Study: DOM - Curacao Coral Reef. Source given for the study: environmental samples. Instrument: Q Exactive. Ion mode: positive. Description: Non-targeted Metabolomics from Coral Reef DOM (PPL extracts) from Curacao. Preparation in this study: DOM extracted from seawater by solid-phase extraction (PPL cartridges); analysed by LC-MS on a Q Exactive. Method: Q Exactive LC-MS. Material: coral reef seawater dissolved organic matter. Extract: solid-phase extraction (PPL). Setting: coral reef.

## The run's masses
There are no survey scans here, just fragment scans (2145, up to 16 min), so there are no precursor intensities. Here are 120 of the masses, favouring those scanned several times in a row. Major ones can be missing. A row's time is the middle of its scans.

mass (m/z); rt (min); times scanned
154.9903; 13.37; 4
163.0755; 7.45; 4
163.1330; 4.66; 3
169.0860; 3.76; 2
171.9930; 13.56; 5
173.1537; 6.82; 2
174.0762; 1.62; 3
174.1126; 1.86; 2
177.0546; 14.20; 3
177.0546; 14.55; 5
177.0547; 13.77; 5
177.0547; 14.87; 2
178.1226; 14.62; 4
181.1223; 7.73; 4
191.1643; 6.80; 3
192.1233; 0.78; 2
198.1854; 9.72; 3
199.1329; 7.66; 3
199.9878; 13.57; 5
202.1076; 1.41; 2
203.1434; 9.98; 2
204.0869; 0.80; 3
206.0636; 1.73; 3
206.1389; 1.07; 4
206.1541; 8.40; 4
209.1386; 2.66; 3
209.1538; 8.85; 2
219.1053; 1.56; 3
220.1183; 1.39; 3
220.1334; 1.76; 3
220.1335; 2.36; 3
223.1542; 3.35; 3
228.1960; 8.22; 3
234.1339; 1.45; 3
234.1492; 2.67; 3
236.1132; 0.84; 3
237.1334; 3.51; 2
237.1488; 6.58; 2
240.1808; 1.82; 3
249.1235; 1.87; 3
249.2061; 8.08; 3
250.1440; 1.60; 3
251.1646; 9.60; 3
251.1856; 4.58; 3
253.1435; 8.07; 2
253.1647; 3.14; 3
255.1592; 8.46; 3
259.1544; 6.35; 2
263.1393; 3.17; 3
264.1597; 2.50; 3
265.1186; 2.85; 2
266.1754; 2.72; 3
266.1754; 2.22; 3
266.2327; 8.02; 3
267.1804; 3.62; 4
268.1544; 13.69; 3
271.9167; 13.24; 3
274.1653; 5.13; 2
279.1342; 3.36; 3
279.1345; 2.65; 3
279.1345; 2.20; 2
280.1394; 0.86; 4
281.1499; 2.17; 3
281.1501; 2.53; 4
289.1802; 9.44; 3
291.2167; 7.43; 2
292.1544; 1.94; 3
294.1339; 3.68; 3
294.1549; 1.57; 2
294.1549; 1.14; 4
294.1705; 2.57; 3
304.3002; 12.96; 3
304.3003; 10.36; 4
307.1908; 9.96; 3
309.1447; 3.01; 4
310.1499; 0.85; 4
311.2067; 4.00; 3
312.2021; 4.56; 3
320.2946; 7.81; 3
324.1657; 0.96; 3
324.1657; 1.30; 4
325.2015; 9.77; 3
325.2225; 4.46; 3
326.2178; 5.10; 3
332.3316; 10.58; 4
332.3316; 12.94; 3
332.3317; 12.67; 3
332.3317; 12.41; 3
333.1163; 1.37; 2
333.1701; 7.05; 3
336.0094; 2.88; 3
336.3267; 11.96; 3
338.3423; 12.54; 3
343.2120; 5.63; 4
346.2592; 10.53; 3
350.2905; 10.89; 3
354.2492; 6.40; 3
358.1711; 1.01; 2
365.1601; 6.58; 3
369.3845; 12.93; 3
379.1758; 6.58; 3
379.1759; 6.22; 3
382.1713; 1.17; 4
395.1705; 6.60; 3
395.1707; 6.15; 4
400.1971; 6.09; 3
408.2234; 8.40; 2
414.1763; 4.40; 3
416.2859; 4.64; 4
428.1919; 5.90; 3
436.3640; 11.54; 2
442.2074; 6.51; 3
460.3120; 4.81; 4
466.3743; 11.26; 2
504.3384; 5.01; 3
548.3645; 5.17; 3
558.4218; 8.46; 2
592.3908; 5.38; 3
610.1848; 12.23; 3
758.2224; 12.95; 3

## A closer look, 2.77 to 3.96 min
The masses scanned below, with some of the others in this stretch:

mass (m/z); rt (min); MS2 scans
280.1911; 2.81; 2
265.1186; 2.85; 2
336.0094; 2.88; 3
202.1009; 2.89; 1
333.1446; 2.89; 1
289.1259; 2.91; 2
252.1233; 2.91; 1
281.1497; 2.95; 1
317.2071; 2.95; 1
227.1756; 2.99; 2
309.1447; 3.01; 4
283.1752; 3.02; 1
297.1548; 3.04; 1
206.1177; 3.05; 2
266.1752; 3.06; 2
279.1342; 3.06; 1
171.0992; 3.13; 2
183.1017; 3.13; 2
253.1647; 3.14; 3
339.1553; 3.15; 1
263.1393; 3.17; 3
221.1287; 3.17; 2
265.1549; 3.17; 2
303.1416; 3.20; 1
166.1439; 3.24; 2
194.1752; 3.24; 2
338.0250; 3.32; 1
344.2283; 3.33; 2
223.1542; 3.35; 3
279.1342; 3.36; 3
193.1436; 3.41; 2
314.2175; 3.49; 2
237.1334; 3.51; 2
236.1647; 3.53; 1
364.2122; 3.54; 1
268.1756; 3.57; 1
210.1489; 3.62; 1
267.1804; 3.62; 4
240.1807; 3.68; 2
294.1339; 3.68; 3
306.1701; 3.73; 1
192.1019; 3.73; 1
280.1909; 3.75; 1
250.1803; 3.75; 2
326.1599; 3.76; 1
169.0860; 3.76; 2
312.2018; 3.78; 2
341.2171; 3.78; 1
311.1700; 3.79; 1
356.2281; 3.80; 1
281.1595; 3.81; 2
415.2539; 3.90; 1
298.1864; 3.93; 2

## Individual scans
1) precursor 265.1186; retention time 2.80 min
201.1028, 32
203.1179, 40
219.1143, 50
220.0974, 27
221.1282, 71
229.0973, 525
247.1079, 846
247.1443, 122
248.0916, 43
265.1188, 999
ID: C13H17N2O4+; most likely C13H16N2O4 as [M+H]+. No structure assigned.

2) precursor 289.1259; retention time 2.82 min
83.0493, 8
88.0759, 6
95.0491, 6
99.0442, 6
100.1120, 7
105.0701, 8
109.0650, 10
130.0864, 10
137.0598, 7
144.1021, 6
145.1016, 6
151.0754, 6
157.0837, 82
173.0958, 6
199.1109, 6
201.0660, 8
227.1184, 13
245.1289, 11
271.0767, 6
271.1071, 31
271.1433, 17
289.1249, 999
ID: C11H22NaO7+; most likely C11H22O7 as [M+Na]+. No structure assigned. This ion alone may not settle the call.

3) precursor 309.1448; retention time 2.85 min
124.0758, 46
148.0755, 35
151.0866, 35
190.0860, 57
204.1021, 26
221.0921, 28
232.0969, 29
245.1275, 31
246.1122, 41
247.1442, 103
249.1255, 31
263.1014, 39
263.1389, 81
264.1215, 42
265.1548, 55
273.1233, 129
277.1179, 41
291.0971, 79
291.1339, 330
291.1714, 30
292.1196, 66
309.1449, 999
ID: The ion is C15H21N2O5+.

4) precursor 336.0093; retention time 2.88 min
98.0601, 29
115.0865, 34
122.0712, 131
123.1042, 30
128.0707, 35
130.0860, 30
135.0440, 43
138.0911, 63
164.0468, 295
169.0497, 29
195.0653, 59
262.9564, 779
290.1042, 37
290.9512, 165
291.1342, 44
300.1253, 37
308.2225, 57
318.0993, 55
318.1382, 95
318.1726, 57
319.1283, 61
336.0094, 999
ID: Neutral losses: C2H7N to 290.9512. Fragments with one fitting formula: 122.0712 C6H8N3+. Tentative formulas, best first: C8H12NNaO10P+ 0.10.

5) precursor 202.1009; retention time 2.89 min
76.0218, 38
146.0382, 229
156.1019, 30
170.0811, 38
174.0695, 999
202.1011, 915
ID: Neutral losses: C2H4 to 174.0695, C4H8 to 146.0382. C8H16N3OS+; most likely C8H15N3OS as [M+H]+. No structure assigned.
Structure candidates for C8H15N3OS [M+H]+, most likely first: CCN=c1sn(CC)c(=O)n1CC (in silico) (0.07) | CCn1c(=O)n(CC)n(CC)c1=S (in silico) (0.04) | not listed (0.89)

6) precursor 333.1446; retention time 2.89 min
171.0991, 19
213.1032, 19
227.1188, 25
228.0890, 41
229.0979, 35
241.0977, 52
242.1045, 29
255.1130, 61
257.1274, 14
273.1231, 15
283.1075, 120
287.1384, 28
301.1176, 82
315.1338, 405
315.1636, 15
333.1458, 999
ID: C17H21N2O5+; most likely C17H20N2O5 as [M+H]+. No structure assigned.

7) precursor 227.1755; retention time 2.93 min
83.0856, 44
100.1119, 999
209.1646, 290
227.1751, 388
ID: The ion is C12H23N2O2+.

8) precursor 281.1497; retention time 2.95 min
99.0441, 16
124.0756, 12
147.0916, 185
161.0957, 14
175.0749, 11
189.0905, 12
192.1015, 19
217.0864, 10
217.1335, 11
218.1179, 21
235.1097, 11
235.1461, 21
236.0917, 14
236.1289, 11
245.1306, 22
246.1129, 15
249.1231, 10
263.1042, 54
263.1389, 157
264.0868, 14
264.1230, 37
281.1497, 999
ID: The ion is C14H21N2O4+.

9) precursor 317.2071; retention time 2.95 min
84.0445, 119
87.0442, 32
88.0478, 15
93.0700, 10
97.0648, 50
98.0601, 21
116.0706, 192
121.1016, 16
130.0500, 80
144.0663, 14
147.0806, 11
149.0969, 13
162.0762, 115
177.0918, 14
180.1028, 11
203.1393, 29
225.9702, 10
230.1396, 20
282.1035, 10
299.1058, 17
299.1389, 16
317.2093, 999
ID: Fragments with one fitting formula: 162.0762 C6H12NO4+, 130.0500 C5H8NO3+, 116.0706 C5H10NO2+, 97.0648 C6H9O+, 84.0445 C4H6NO+. Tentative formulas, best first: C15H29N2O5+ 0.21.

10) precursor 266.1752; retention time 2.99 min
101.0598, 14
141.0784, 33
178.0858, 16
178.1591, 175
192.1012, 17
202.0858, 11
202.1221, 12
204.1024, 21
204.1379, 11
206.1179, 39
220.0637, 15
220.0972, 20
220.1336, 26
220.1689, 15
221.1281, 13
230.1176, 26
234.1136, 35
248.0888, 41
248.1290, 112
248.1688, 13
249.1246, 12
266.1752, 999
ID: The ion is C15H24NO3+.

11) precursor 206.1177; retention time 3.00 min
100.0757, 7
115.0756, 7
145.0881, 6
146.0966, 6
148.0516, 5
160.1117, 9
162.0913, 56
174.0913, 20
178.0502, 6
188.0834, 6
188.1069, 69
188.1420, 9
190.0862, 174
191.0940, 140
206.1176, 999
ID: The ion is C12H16NO2+.

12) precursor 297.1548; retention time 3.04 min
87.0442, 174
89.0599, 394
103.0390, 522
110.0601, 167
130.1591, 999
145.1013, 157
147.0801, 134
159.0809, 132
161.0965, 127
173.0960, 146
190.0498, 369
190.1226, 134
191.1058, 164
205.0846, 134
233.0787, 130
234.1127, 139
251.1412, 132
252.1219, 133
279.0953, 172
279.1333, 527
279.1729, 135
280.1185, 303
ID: Fragments with one fitting formula: 110.0601 C6H8NO+, 103.0390 C4H7O3+, 89.0599 C4H9O2+, 87.0442 C4H7O2+.

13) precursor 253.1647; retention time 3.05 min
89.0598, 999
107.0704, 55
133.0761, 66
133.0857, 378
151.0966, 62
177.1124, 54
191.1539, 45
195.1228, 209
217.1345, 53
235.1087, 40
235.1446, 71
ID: C11H25O6+; most likely C11H24O6 as [M+H]+. No structure assigned. Class: Organooxygen compounds.

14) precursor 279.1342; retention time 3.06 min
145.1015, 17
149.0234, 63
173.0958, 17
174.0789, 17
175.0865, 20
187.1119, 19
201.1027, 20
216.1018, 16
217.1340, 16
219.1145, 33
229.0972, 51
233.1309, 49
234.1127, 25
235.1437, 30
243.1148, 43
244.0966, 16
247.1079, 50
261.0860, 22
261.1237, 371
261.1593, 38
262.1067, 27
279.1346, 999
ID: The ion is C14H19N2O4+.

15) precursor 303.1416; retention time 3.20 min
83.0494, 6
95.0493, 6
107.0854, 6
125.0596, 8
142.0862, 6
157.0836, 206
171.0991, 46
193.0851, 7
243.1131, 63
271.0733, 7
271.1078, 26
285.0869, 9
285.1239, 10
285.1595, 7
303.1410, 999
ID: C12H24NaO7+; most likely C12H24O7 as [M+Na]+. No structure assigned. This ion alone may not settle the call.

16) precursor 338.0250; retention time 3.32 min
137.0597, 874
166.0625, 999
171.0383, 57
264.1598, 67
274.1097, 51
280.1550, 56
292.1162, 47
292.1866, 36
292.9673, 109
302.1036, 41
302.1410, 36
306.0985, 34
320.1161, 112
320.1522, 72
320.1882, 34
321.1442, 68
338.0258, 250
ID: Neutral losses: C2H7N to 292.9673. Fragments with one fitting formula: 137.0597 C8H9O2+.

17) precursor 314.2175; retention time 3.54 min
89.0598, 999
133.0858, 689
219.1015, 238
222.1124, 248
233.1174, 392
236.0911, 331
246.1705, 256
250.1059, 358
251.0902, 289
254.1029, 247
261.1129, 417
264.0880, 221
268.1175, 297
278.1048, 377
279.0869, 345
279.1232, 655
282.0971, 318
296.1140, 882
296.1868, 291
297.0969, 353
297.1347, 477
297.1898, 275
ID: Neutral losses: NH3 to 297.1898. The ion is C13H32NO7+. A better scan would help confirm this. Some main peaks are unassigned, so the spectrum may be mixed.

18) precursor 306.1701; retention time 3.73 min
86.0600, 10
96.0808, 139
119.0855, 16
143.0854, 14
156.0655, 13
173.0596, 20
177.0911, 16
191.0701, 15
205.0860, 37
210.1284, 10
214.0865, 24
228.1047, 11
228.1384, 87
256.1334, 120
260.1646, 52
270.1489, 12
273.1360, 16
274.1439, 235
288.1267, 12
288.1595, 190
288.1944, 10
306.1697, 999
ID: C17H24NO4+; most likely C17H23NO4 as [M+H]+. No structure assigned.

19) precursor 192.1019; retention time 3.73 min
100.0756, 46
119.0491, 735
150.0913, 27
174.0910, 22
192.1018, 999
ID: The ion is C11H14NO2+.

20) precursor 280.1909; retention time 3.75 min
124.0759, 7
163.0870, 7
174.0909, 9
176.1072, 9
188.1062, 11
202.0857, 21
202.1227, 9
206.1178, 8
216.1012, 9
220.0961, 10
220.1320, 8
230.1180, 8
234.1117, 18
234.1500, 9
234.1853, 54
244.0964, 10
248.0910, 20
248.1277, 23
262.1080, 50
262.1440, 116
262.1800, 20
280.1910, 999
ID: Neutral losses: H2O to 262.1800, CH2O2 to 234.1853. Ion formula probably C16H26NO3+.

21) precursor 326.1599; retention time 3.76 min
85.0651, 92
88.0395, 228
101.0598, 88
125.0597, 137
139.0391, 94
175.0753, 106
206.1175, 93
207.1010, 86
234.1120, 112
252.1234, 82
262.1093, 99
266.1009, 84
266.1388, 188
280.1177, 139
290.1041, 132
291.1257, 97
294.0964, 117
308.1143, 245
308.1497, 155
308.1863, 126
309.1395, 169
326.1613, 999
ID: Neutral losses: H2O to 308.1497, C2H6O to 280.1177, C2H4O2 to 266.1388. Ion formula probably C16H24NO6+.

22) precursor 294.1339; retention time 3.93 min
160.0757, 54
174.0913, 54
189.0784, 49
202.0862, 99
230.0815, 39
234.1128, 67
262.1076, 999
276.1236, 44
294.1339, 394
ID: C15H20NO5+; most likely C15H19NO5 as [M+H]+. No structure assigned.

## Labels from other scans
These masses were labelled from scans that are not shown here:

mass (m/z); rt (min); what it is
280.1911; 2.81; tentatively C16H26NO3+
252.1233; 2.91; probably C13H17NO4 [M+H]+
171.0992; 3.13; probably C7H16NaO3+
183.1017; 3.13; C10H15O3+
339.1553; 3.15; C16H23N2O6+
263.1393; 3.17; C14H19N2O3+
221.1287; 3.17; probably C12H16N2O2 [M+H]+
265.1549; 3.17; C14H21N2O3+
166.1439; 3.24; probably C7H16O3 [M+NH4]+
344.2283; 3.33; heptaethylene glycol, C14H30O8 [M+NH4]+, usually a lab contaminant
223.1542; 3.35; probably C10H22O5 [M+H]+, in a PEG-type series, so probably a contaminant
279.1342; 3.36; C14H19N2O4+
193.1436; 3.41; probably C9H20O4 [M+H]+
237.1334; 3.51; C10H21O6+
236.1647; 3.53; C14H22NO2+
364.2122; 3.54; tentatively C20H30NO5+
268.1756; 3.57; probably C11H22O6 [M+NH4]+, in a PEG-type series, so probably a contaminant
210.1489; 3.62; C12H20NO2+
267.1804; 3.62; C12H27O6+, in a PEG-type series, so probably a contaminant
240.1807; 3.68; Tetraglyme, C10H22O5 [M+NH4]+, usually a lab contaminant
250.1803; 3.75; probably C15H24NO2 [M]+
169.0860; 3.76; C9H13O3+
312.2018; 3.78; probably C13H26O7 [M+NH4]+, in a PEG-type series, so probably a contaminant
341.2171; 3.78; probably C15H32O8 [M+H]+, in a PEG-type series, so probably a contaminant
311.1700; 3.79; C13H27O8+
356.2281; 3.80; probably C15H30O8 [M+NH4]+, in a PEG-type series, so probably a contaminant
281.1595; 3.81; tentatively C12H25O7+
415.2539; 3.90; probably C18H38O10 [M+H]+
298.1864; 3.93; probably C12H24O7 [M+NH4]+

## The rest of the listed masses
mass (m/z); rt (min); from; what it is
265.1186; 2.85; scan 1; probably C13H16N2O4 [M+H]+
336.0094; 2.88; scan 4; unknown
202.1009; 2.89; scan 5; probably C8H15N3OS [M+H]+
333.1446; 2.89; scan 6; probably C17H20N2O5 [M+H]+
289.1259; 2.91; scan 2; probably C11H22O7 [M+Na]+
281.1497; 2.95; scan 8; C14H21N2O4+
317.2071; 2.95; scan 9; unknown
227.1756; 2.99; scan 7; C12H23N2O2+
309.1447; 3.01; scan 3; C15H21N2O5+
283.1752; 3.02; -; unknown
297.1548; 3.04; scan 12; unknown
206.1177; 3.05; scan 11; C12H16NO2+
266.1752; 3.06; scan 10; C15H24NO3+
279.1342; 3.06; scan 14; C14H19N2O4+
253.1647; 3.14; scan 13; probably C11H24O6 [M+H]+, in a PEG-type series, so probably a contaminant
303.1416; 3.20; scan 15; probably C12H24O7 [M+Na]+
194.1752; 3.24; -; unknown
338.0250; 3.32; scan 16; unknown
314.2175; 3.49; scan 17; probably C13H32NO7+ (the spectrum may be mixed), in a PEG-type series, so probably a contaminant
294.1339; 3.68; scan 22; probably C15H19NO5 [M+H]+
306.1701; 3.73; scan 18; probably C17H23NO4 [M+H]+
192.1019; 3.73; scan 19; C11H14NO2+
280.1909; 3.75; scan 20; tentatively C16H26NO3+
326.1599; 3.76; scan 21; tentatively C16H24NO6+